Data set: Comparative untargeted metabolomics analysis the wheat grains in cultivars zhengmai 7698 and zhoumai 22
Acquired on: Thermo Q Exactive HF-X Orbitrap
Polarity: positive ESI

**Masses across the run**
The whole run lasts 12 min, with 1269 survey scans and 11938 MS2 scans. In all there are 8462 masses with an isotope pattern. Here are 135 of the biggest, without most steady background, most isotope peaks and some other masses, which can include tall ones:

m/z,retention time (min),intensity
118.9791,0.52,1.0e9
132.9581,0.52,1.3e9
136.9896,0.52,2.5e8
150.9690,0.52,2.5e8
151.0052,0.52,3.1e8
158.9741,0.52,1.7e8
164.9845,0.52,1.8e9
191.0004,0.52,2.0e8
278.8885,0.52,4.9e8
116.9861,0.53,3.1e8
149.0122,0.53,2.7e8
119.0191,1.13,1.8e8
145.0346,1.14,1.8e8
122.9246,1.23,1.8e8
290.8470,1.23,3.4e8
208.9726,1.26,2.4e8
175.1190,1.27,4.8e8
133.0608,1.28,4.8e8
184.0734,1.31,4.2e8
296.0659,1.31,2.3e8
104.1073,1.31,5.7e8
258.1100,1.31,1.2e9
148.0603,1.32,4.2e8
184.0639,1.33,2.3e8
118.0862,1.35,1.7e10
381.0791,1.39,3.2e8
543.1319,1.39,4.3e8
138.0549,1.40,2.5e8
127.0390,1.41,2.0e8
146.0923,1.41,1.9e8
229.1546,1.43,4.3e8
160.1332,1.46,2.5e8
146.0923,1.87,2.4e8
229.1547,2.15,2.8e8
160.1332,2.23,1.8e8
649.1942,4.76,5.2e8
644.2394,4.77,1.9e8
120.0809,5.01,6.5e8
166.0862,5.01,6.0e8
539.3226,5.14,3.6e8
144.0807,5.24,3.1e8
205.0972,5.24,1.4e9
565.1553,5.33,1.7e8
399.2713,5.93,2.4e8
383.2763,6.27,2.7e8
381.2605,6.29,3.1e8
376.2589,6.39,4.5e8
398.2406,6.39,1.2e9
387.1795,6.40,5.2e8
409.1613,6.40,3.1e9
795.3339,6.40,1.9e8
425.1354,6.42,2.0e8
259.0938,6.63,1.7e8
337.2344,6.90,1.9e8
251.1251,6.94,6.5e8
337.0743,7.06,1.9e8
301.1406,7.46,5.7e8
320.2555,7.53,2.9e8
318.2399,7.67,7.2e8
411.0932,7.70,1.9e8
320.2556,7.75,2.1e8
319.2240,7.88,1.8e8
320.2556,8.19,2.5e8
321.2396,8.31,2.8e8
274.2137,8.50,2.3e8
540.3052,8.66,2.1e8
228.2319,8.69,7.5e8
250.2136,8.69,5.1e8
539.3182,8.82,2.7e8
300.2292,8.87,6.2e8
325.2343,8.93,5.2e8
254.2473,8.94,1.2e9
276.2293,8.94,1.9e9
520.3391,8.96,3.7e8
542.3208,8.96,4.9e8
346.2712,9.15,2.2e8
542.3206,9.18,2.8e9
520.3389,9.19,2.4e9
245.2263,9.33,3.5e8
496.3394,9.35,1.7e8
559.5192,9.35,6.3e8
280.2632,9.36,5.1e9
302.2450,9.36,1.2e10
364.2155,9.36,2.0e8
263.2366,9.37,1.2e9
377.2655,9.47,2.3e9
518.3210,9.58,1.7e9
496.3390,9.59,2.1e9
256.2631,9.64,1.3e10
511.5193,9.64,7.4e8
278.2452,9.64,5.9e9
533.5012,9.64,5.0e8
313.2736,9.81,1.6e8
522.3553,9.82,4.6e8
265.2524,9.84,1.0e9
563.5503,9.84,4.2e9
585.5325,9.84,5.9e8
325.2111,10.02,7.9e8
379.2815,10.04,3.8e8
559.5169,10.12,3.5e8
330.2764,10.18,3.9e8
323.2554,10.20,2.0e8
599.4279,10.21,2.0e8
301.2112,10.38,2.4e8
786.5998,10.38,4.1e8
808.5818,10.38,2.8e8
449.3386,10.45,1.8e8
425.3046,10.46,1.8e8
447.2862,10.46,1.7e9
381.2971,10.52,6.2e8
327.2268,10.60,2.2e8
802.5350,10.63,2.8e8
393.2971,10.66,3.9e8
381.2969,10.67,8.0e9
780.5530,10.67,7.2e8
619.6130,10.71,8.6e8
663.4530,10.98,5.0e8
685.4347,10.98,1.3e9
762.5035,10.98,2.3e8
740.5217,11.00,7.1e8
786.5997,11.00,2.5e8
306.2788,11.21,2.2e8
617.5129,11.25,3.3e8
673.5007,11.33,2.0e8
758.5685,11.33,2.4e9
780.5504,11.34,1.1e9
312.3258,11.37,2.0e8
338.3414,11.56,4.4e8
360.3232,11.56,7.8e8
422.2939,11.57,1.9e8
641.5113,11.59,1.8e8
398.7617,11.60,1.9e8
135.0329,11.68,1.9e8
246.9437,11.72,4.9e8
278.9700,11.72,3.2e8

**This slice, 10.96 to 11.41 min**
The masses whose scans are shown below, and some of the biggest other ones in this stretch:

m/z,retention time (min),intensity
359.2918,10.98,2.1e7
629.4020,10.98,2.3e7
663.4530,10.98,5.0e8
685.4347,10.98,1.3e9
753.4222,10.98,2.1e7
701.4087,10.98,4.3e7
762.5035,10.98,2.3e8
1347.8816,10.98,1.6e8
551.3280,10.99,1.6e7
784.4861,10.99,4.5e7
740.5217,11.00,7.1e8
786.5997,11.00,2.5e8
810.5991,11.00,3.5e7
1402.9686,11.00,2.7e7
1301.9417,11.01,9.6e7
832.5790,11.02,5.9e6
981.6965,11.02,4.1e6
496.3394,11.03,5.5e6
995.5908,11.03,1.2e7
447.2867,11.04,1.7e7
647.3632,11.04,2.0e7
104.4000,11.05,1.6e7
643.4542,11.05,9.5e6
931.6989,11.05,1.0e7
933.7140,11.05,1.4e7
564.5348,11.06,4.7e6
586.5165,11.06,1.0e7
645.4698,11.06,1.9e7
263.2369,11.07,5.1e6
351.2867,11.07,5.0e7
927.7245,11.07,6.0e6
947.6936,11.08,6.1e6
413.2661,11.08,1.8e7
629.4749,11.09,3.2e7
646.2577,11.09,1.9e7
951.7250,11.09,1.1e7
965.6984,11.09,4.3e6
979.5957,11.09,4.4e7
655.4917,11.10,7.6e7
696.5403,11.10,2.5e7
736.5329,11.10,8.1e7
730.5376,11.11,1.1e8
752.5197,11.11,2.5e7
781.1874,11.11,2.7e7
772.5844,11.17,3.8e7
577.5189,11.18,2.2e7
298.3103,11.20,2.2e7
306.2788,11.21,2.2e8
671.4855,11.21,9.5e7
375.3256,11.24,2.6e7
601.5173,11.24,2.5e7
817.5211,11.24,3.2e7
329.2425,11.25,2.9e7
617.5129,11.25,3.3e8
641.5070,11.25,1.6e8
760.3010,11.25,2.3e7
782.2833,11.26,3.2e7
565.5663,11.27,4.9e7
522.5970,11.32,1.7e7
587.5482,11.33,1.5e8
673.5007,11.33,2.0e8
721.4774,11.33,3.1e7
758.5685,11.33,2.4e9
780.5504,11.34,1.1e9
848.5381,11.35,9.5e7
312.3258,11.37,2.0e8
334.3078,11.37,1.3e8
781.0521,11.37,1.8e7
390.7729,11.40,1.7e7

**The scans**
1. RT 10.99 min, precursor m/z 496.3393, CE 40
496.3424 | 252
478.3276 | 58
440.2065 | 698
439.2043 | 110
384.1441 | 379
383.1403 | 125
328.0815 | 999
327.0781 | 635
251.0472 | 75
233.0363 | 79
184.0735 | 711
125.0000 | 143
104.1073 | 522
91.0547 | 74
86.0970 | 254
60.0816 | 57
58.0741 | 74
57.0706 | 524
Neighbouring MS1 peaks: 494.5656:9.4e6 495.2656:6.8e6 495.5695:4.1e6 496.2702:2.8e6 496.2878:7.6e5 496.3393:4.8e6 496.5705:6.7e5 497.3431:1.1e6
Level 3: LPC 16:0 | C24H50NO7P | [M+H]+.
Assigned peaks:
57.0706 C4H9+
60.0816 C3H10N+
86.0970 C5H12N+
91.0547 C7H7+
104.1073 C5H14NO+
125.0000 C2H6O4P+
184.0735 C5H15NO4P+
496.3424 C24H51NO7P+ (precursor)

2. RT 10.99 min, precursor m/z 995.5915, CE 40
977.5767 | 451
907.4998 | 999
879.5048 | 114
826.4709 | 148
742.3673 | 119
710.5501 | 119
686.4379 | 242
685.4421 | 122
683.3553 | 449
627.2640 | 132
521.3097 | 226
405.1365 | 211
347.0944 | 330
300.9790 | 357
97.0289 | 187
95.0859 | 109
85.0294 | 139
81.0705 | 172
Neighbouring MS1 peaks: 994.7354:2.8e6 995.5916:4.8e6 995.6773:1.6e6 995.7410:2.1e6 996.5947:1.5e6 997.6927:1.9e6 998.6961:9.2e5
By mass alone: 97.0289 C5H5O2+, 95.0859 C7H11+, 85.0294 C4H5O2+, 81.0705 C6H9+.

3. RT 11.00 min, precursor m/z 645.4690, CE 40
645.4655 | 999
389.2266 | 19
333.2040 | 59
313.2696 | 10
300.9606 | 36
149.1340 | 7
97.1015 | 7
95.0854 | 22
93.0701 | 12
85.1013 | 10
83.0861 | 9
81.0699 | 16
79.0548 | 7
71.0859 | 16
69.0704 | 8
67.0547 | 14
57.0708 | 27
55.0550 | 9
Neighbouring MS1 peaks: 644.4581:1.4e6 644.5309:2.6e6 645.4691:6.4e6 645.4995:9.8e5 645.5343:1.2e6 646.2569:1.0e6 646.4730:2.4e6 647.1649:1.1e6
By mass alone: 97.1015 C7H13+, 95.0854 C7H11+, 93.0701 C7H9+, 85.1013 C6H13+, 83.0861 C6H11+, 81.0699 C6H9+, 79.0548 C6H7+, 71.0859 C5H11+, 69.0704 C5H9+, 67.0547 C5H7+, 57.0708 C4H9+, 55.0550 C4H7+.

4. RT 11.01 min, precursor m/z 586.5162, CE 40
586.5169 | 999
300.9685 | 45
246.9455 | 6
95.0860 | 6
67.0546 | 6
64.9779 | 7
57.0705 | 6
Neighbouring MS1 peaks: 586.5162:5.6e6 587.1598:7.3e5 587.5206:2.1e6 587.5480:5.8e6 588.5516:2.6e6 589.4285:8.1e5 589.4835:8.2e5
Ion formula probably C36H69NNaO3+. Another ion of the same compound would help confirm this.

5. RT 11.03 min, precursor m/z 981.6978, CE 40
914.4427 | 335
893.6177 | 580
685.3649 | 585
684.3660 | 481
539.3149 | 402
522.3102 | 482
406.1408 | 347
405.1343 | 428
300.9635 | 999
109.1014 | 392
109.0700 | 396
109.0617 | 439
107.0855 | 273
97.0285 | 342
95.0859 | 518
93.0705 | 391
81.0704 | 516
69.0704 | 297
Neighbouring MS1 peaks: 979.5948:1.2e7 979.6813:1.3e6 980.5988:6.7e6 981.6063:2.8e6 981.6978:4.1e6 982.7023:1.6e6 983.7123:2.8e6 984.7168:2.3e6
By mass alone: 109.1014 C8H13+, 107.0855 C8H11+, 95.0859 C7H11+, 93.0705 C7H9+, 81.0704 C6H9+, 69.0704 C5H9+.

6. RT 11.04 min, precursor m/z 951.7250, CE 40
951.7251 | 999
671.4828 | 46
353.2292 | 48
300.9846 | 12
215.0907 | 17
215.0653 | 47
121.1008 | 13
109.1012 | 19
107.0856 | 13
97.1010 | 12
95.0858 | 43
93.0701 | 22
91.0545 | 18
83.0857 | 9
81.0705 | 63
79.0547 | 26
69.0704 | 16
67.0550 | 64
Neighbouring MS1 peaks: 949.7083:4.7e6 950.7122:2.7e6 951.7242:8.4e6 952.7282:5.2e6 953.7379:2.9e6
Ion formula probably C57H100NaO9+.
Assigned peaks:
67.0550 C5H7+
69.0704 C5H9+
79.0547 C6H7+
81.0705 C6H9+
83.0857 C6H11+
91.0545 C7H7+
93.0701 C7H9+
95.0858 C7H11+
97.1010 C7H13+
107.0856 C8H11+
109.1012 C8H13+
121.1008 C9H13+
215.0907 C8H16NaO5+
951.7251 C57H100NaO9+ (precursor)

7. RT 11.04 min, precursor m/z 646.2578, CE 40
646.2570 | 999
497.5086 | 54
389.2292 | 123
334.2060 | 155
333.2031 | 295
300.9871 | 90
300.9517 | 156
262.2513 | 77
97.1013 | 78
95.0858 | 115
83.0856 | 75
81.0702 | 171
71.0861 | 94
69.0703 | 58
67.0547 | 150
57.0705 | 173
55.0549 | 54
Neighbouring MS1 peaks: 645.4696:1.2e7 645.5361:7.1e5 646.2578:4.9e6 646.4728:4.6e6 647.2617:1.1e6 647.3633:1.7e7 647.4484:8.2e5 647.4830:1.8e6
By mass alone: 97.1013 C7H13+, 95.0858 C7H11+, 83.0856 C6H11+, 81.0702 C6H9+, 71.0861 C5H11+, 69.0703 C5H9+, 67.0547 C5H7+, 57.0705 C4H9+, 55.0549 C4H7+. The spectrum may be mixed.

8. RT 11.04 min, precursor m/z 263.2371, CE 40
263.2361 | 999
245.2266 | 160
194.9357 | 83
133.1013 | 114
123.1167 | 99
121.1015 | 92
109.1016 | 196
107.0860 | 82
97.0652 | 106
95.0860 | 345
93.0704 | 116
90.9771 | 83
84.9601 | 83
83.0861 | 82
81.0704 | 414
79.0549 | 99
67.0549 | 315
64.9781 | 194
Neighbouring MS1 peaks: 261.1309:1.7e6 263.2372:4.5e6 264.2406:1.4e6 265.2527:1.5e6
Ion formula C18H31O+; adduct and structure open. (p = 1.00).
Assigned peaks:
67.0549 C5H7+ (C13H24O lost)
79.0549 C6H7+ (C12H24O lost)
81.0704 C6H9+ (C12H22O lost)
83.0861 C6H11+ (C12H20O lost)
93.0704 C7H9+ (C11H22O lost)
95.0860 C7H11+ (C11H20O lost)
97.0652 C6H9O+ (C12H22 lost)
107.0860 C8H11+ (C10H20O lost)
109.1016 C8H13+ (C10H18O lost)
121.1015 C9H13+ (C9H18O lost)
123.1167 C9H15+ (C9H16O lost)
133.1013 C10H13+ (C8H18O lost)
245.2266 C18H29+ (H2O lost)
263.2361 C18H31O+ (precursor)

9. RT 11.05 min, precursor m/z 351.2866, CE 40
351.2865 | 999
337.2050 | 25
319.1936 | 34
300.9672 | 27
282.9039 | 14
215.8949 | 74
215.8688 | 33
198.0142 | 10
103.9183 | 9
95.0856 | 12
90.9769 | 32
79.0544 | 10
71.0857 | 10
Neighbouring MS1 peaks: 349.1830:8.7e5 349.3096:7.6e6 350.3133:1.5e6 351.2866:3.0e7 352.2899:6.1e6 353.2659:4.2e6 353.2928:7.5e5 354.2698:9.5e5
By mass alone: 95.0856 C7H11+, 79.0544 C6H7+, 71.0857 C5H11+.

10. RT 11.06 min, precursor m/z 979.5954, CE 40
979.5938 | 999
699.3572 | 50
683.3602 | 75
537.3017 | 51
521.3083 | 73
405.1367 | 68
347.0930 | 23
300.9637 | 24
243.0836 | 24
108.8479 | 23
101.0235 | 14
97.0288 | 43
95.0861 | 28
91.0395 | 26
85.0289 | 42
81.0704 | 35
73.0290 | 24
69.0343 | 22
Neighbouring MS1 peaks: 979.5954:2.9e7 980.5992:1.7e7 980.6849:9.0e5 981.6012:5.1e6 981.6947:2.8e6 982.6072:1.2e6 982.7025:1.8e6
By mass alone: 101.0235 C4H5O3+, 97.0288 C5H5O2+, 95.0861 C7H11+, 91.0395 C3H7O3+, 85.0289 C4H5O2+, 81.0704 C6H9+, 73.0290 C3H5O2+, 69.0343 C4H5O+.

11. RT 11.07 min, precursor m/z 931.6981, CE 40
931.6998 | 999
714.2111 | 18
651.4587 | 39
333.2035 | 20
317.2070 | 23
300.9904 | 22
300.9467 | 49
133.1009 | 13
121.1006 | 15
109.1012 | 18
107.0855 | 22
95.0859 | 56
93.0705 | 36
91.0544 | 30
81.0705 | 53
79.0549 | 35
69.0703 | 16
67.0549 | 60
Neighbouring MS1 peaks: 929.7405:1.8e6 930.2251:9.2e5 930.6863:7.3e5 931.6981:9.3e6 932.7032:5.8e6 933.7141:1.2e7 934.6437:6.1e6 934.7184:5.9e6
Ion formula probably C57H96NaO8+.
Assigned peaks:
67.0549 C5H7+
69.0703 C5H9+
79.0549 C6H7+
81.0705 C6H9+
91.0544 C7H7+
93.0705 C7H9+
95.0859 C7H11+
107.0855 C8H11+
109.1012 C8H13+
121.1006 C9H13+
133.1009 C10H13+
333.2035 C18H30NaO4+
651.4587 C39H64NaO6+
931.6998 C57H96NaO8+ (precursor)

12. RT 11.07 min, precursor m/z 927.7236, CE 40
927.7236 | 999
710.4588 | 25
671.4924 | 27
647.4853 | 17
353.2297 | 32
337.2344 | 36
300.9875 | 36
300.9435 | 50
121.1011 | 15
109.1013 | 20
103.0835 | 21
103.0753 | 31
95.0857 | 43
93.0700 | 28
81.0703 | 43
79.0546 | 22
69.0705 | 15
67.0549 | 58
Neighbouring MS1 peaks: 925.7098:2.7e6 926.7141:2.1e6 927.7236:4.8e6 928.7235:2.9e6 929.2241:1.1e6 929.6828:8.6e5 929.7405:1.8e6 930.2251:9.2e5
Likely formula C55H100O9 ([M+Na]+, ion C55H100NaO9+). (p = 0.85).
Assigned peaks:
67.0549 C5H7+
69.0705 C5H9+
79.0546 C6H7+
81.0703 C6H9+
93.0700 C7H9+
95.0857 C7H11+
103.0753 C5H11O2+
109.1013 C8H13+
121.1011 C9H13+
337.2344 C18H34NaO4+
353.2297 C18H34NaO5+
647.4853 C37H68NaO7+
927.7236 C55H100NaO9+ (precursor)

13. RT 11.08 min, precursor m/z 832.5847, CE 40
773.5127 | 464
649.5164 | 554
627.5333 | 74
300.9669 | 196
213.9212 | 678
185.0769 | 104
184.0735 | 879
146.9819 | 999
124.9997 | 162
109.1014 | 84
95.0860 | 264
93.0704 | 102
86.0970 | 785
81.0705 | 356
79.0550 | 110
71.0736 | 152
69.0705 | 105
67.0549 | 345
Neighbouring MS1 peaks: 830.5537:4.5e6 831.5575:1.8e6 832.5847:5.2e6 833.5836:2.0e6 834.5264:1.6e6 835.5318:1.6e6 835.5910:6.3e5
Ion formula probably C46H84NNaO8P+. (p = 0.72). Class: Glycerophospholipids.
Assigned peaks:
67.0549 C5H7+
69.0705 C5H9+
79.0550 C6H7+
81.0705 C6H9+
86.0970 C5H12N+
93.0704 C7H9+
95.0860 C7H11+
109.1014 C8H13+
146.9819 C2H5NaO4P+
773.5127 C43H75NaO8P+ (C3H9N lost)

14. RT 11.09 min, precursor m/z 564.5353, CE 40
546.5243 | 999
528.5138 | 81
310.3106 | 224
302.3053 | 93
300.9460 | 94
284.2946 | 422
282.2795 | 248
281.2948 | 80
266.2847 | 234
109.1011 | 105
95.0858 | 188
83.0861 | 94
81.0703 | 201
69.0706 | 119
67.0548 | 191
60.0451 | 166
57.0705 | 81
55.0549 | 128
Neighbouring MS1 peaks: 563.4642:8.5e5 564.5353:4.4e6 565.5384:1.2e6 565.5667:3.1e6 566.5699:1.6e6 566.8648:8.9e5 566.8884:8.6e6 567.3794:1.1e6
A weak lead: Cer 36:2;O2, C36H69NO3, [M+H]+. (p = 0.65).
Assigned peaks:
55.0549 C4H7+
57.0705 C4H9+
60.0451 C2H6NO+
67.0548 C5H7+
69.0706 C5H9+
81.0703 C6H9+
83.0861 C6H11+
95.0858 C7H11+
109.1011 C8H13+
266.2847 C18H36N+
282.2795 C18H36NO+
284.2946 C18H38NO+
302.3053 C18H40NO2+
310.3106 C20H40NO+
528.5138 C36H66NO+ (2 H2O lost)
546.5243 C36H68NO2+ (H2O lost)

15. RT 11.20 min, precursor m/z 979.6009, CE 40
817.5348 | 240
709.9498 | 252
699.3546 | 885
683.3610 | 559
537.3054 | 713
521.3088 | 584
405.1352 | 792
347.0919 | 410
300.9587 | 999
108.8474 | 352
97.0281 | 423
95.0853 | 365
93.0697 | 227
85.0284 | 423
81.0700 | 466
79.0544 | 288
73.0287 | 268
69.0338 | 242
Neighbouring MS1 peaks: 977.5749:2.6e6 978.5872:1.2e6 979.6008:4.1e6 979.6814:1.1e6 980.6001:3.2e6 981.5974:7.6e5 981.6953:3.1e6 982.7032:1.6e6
By mass alone: 95.0853 C7H11+, 93.0697 C7H9+, 85.0284 C4H5O2+, 81.0700 C6H9+, 79.0544 C6H7+, 73.0287 C3H5O2+, 69.0338 C4H5O+.

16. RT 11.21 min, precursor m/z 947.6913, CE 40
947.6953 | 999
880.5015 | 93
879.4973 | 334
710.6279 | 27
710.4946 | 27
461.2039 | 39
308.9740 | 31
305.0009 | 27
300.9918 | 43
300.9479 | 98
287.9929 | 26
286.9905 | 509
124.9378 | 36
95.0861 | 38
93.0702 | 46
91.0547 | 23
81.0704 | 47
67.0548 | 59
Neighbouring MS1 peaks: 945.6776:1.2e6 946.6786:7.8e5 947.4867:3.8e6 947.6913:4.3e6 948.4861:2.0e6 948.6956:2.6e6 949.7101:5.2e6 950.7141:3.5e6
By mass alone: 95.0861 C7H11+, 93.0702 C7H9+, 81.0704 C6H9+, 67.0548 C5H7+.

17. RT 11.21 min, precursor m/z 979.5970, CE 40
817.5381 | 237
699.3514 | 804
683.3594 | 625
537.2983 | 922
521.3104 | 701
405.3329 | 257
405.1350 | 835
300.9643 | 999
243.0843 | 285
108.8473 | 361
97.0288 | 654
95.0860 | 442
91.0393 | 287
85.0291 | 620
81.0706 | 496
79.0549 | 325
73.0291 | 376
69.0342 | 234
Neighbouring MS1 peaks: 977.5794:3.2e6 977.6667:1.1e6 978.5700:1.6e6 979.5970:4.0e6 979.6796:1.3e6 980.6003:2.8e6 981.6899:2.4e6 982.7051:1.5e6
By mass alone: 97.0288 C5H5O2+, 95.0860 C7H11+, 91.0393 C3H7O3+, 85.0291 C4H5O2+, 81.0706 C6H9+, 79.0549 C6H7+, 73.0291 C3H5O2+, 69.0342 C4H5O+.

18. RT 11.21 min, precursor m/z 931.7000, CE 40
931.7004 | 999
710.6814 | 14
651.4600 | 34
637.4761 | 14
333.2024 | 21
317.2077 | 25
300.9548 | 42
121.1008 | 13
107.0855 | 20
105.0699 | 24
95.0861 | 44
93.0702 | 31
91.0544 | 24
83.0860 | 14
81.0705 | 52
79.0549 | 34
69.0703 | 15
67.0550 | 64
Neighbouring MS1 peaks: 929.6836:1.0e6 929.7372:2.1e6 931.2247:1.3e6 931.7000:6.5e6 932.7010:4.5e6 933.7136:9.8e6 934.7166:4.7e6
Ion formula probably C57H96NaO8+.
Assigned peaks:
67.0550 C5H7+
69.0703 C5H9+
79.0549 C6H7+
81.0705 C6H9+
83.0860 C6H11+
91.0544 C7H7+
93.0702 C7H9+
95.0861 C7H11+
105.0699 C8H9+
107.0855 C8H11+
121.1008 C9H13+
651.4600 C39H64NaO6+
931.7004 C57H96NaO8+ (precursor)

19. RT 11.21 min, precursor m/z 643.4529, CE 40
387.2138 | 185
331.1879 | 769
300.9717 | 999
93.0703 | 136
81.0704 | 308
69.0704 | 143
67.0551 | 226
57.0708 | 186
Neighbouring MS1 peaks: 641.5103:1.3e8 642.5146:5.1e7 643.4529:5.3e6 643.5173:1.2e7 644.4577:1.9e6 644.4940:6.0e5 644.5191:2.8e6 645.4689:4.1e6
By mass alone: 93.0703 C7H9+, 81.0704 C6H9+, 69.0704 C5H9+, 67.0551 C5H7+, 57.0708 C4H9+. The spectrum may be mixed.

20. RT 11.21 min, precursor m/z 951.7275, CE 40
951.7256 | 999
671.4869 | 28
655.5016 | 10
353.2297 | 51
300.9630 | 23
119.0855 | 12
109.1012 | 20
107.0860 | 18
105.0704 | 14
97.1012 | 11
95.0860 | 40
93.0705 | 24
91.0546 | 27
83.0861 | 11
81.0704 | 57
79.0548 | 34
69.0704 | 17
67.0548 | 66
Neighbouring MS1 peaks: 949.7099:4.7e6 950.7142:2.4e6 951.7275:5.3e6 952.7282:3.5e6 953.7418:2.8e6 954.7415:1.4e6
Ion formula probably C57H100NaO9+.
Assigned peaks:
67.0548 C5H7+
69.0704 C5H9+
79.0548 C6H7+
81.0704 C6H9+
83.0861 C6H11+
91.0546 C7H7+
93.0705 C7H9+
95.0860 C7H11+
97.1012 C7H13+
105.0704 C8H9+
107.0860 C8H11+
109.1012 C8H13+
119.0855 C9H11+
353.2297 C18H34NaO5+
951.7256 C57H100NaO9+ (precursor)

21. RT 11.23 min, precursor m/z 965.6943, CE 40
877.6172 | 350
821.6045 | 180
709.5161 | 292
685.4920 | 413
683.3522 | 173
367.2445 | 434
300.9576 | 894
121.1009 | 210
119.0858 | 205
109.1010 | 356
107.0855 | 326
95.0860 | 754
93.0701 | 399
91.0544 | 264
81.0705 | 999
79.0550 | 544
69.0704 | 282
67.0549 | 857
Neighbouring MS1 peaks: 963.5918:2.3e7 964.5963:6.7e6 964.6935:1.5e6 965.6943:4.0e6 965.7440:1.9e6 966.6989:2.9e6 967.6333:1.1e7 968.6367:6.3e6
By mass alone: 121.1009 C9H13+, 119.0858 C9H11+, 109.1010 C8H13+, 107.0855 C8H11+, 95.0860 C7H11+, 93.0701 C7H9+, 91.0544 C7H7+, 81.0705 C6H9+, 79.0550 C6H7+, 69.0704 C5H9+, 67.0549 C5H7+.

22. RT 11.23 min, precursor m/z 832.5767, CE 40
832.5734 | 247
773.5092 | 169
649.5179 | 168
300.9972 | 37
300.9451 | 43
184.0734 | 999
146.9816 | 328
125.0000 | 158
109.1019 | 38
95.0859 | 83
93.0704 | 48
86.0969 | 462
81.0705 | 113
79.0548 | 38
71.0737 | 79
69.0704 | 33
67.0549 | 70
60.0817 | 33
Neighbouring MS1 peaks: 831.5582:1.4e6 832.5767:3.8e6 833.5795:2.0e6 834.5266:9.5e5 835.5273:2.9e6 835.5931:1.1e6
Ion formula probably C46H84NNaO8P+. (p = 0.57).
Assigned peaks:
67.0549 C5H7+
81.0705 C6H9+
86.0969 C5H12N+
93.0704 C7H9+
95.0859 C7H11+
146.9816 C2H5NaO4P+
773.5092 C43H75NaO8P+ (C3H9N lost)

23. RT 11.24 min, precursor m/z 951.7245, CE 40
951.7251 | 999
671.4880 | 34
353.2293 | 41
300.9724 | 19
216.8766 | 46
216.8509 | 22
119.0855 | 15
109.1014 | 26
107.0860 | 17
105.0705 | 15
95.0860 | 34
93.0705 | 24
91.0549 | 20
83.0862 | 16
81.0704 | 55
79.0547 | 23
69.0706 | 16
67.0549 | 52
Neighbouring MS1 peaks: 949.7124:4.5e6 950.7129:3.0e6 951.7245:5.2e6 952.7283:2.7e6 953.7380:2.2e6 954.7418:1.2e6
Ion formula probably C57H100NaO9+.
Assigned peaks:
67.0549 C5H7+
69.0706 C5H9+
79.0547 C6H7+
81.0704 C6H9+
83.0862 C6H11+
91.0549 C7H7+
93.0705 C7H9+
95.0860 C7H11+
105.0705 C8H9+
107.0860 C8H11+
109.1014 C8H13+
119.0855 C9H11+
353.2293 C18H34NaO5+
951.7251 C57H100NaO9+ (precursor)

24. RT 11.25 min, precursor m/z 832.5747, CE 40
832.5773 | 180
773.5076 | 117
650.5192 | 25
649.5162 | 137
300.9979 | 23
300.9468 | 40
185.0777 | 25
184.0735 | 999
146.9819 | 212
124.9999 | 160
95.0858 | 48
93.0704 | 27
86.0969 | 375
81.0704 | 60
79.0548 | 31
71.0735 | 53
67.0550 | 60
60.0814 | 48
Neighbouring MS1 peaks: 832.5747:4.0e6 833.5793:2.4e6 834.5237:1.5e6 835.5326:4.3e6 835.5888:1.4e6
Ion formula probably C44H83NO11P+. A better scan would help confirm this. (p = 0.70).
Assigned peaks:
60.0814 C3H10N+
67.0550 C5H7+
81.0704 C6H9+
86.0969 C5H12N+
95.0858 C7H11+
124.9999 C2H6O4P+
184.0735 C5H15NO4P+
649.5162 C36H74O7P+ (C8H9NO4 lost)
832.5773 C44H83NO11P+ (precursor)

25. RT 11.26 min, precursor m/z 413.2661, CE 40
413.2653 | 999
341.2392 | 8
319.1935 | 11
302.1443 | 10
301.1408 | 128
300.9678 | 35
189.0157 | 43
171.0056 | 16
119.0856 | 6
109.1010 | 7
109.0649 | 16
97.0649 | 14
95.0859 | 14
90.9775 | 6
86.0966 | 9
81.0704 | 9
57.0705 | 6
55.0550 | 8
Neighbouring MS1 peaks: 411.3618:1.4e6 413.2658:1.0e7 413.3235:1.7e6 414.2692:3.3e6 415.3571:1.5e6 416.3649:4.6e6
Tentatively Dioctyl Phthalate, CCCCCCCCOC(=O)c1ccccc1C(=O)OCCCCCCCC or a related isomer (C24H38O4, [M+Na]+). (p = 0.60). Class: Benzene and substituted derivatives.
Chance of each structure for C24H38O4 [M+Na]+:
Dioctyl Phthalate, CCCCCCCCOC(=O)c1ccccc1C(=O)OCCCCCCCC 39%
Diisooctyl phthalate, CC(C)CCCCCOC(=O)c1ccccc1C(=O)OCCCCCC(C)C 25%
other 36%
Assigned peaks:
55.0550 C4H7+
57.0705 C4H9+
81.0704 C6H9+
95.0859 C7H11+
97.0649 C6H9O+
109.0649 C7H9O+
109.1010 C8H13+
119.0856 C9H11+
189.0157 C8H6NaO4+
301.1408 C16H22NaO4+ (C8H16 lost)
413.2653 C24H38NaO4+ (precursor)

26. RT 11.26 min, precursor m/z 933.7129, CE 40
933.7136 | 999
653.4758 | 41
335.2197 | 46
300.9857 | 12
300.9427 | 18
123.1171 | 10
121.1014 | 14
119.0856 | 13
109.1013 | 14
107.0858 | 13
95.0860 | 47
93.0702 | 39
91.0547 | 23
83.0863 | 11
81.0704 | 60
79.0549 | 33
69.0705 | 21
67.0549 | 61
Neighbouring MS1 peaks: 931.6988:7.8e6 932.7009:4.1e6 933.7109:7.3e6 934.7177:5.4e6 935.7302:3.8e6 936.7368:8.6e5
Ion formula probably C57H98NaO8+.
Assigned peaks:
67.0549 C5H7+
69.0705 C5H9+
79.0549 C6H7+
81.0704 C6H9+
83.0863 C6H11+
91.0547 C7H7+
93.0702 C7H9+
95.0860 C7H11+
107.0858 C8H11+
109.1013 C8H13+
119.0856 C9H11+
121.1014 C9H13+
123.1171 C9H15+
335.2197 C18H32NaO4+
933.7136 C57H98NaO8+ (precursor)

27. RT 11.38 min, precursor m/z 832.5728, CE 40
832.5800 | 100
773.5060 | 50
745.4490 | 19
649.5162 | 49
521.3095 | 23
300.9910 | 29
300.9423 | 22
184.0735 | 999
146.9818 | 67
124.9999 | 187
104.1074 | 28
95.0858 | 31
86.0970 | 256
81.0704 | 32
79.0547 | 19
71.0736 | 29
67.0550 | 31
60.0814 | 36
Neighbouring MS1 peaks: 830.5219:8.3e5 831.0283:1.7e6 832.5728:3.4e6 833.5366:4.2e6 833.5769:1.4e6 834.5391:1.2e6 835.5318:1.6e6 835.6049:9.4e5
Ion formula probably C44H83NO11P+. (p = 0.71). Class: Glycerophospholipids. A better scan would help confirm this.
Assigned peaks:
86.0970 C5H12N+
124.9999 C2H6O4P+
184.0735 C5H15NO4P+
649.5162 C36H74O7P+ (C8H9NO4 lost)
832.5800 C44H83NO11P+ (precursor)

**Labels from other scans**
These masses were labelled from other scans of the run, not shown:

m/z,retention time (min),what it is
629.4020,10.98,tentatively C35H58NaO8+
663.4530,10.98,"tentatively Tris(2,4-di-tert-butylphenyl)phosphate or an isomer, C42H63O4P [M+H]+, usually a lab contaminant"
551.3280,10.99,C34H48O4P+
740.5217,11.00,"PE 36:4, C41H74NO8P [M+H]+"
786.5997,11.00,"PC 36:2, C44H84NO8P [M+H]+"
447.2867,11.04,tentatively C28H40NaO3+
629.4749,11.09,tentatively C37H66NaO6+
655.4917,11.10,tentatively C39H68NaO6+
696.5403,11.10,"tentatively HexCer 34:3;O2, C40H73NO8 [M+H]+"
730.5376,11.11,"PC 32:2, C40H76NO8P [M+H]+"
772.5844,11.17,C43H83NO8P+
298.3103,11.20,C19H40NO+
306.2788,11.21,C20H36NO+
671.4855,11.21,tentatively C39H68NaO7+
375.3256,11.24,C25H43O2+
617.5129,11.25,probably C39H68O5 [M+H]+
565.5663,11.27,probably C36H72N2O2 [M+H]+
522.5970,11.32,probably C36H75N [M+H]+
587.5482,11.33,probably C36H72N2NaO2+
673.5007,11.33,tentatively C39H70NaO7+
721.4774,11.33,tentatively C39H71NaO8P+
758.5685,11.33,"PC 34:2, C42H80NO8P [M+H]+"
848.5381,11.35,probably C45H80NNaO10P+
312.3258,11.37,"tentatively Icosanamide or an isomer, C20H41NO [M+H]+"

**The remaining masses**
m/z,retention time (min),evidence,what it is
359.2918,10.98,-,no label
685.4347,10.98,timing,"probably [M+Na]+ of the molecule that gives 663.4530 (tentatively Tris(2,4-di-tert-butylphenyl)phosphate or an isomer), usually a lab contaminant"
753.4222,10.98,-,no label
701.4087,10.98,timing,"probably [M+K]+ of the molecule that gives 663.4530 (tentatively Tris(2,4-di-tert-butylphenyl)phosphate or an isomer), usually a lab contaminant"
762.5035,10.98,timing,probably [M+Na]+ of the molecule that gives 740.5217 (PE 36:4)
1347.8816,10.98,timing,"probably [2M+Na]+ of the molecule that gives 663.4530 (tentatively Tris(2,4-di-tert-butylphenyl)phosphate or an isomer), usually a lab contaminant"
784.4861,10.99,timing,probably [M+2Na-H]+ of the molecule that gives 740.5217 (PE 36:4)
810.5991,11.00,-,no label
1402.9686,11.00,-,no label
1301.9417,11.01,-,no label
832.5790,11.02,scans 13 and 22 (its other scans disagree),tentatively C46H84NNaO8P+
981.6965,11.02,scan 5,no label
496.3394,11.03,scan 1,"LPC 16:0, C24H50NO7P [M+H]+"
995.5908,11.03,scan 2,no label
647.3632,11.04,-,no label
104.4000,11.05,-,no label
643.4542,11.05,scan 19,no label
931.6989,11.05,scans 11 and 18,tentatively C57H96NaO8+
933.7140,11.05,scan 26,tentatively C57H98NaO8+
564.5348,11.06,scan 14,"tentatively Cer 36:2;O2, C36H69NO3 [M+H]+"
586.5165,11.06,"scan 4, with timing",probably [M+Na]+ of the molecule that gives 564.5348 (tentatively Cer 36:2;O2)
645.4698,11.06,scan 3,no label
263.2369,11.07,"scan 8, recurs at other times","C18H31O+ (perhaps background, or a peak's tail)"
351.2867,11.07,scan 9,no label
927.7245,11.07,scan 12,probably C55H100O9 [M+Na]+
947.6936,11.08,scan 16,no label
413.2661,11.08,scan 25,"tentatively Dioctyl Phthalate or an isomer, C24H38O4 [M+Na]+, usually a lab contaminant"
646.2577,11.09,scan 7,no label
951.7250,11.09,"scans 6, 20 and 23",tentatively C57H100NaO9+
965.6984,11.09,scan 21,no label
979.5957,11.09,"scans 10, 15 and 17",no label
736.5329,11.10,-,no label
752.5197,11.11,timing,probably [M+Na]+ of the molecule that gives 730.5376 (PC 32:2)
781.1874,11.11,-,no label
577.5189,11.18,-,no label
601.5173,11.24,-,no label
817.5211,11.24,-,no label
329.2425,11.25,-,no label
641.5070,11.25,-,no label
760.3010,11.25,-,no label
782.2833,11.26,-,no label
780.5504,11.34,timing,probably [M+Na]+ of the molecule that gives 758.5685 (PC 34:2)
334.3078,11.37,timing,probably [M+Na]+ of the molecule that gives 312.3258 (tentatively Icosanamide or an isomer)
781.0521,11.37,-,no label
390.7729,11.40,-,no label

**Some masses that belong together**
- At 10.98 min, 4 masses probably come from one molecule, tentatively Tris(2,4-di-tert-butylphenyl)phosphate or an isomer (C42H63O4P), usually a lab contaminant: 663.4530 [M+H]+, 685.4347 [M+Na]+, 701.4087 [M+K]+ and 1347.8816 [2M+Na]+.
- At 11.00 min, 3 masses probably come from one molecule, PE 36:4 (C41H74NO8P): 740.5217 [M+H]+, 762.5035 [M+Na]+ and 784.4861 [M+2Na-H]+.
- At 11.06 min, 2 masses probably come from one molecule, tentatively Cer 36:2;O2 (C36H69NO3): 564.5348 [M+H]+ and 586.5165 [M+Na]+.
- At 11.11 min, 2 masses probably come from one molecule, PC 32:2 (C40H76NO8P): 730.5376 [M+H]+ and 752.5197 [M+Na]+.
- At 11.33 min, 2 masses probably come from one molecule, PC 34:2 (C42H80NO8P): 758.5685 [M+H]+ and 780.5504 [M+Na]+.
- At 11.37 min, 2 masses probably come from one molecule, tentatively Icosanamide or an isomer (C20H41NO): 312.3258 [M+H]+ and 334.3078 [M+Na]+.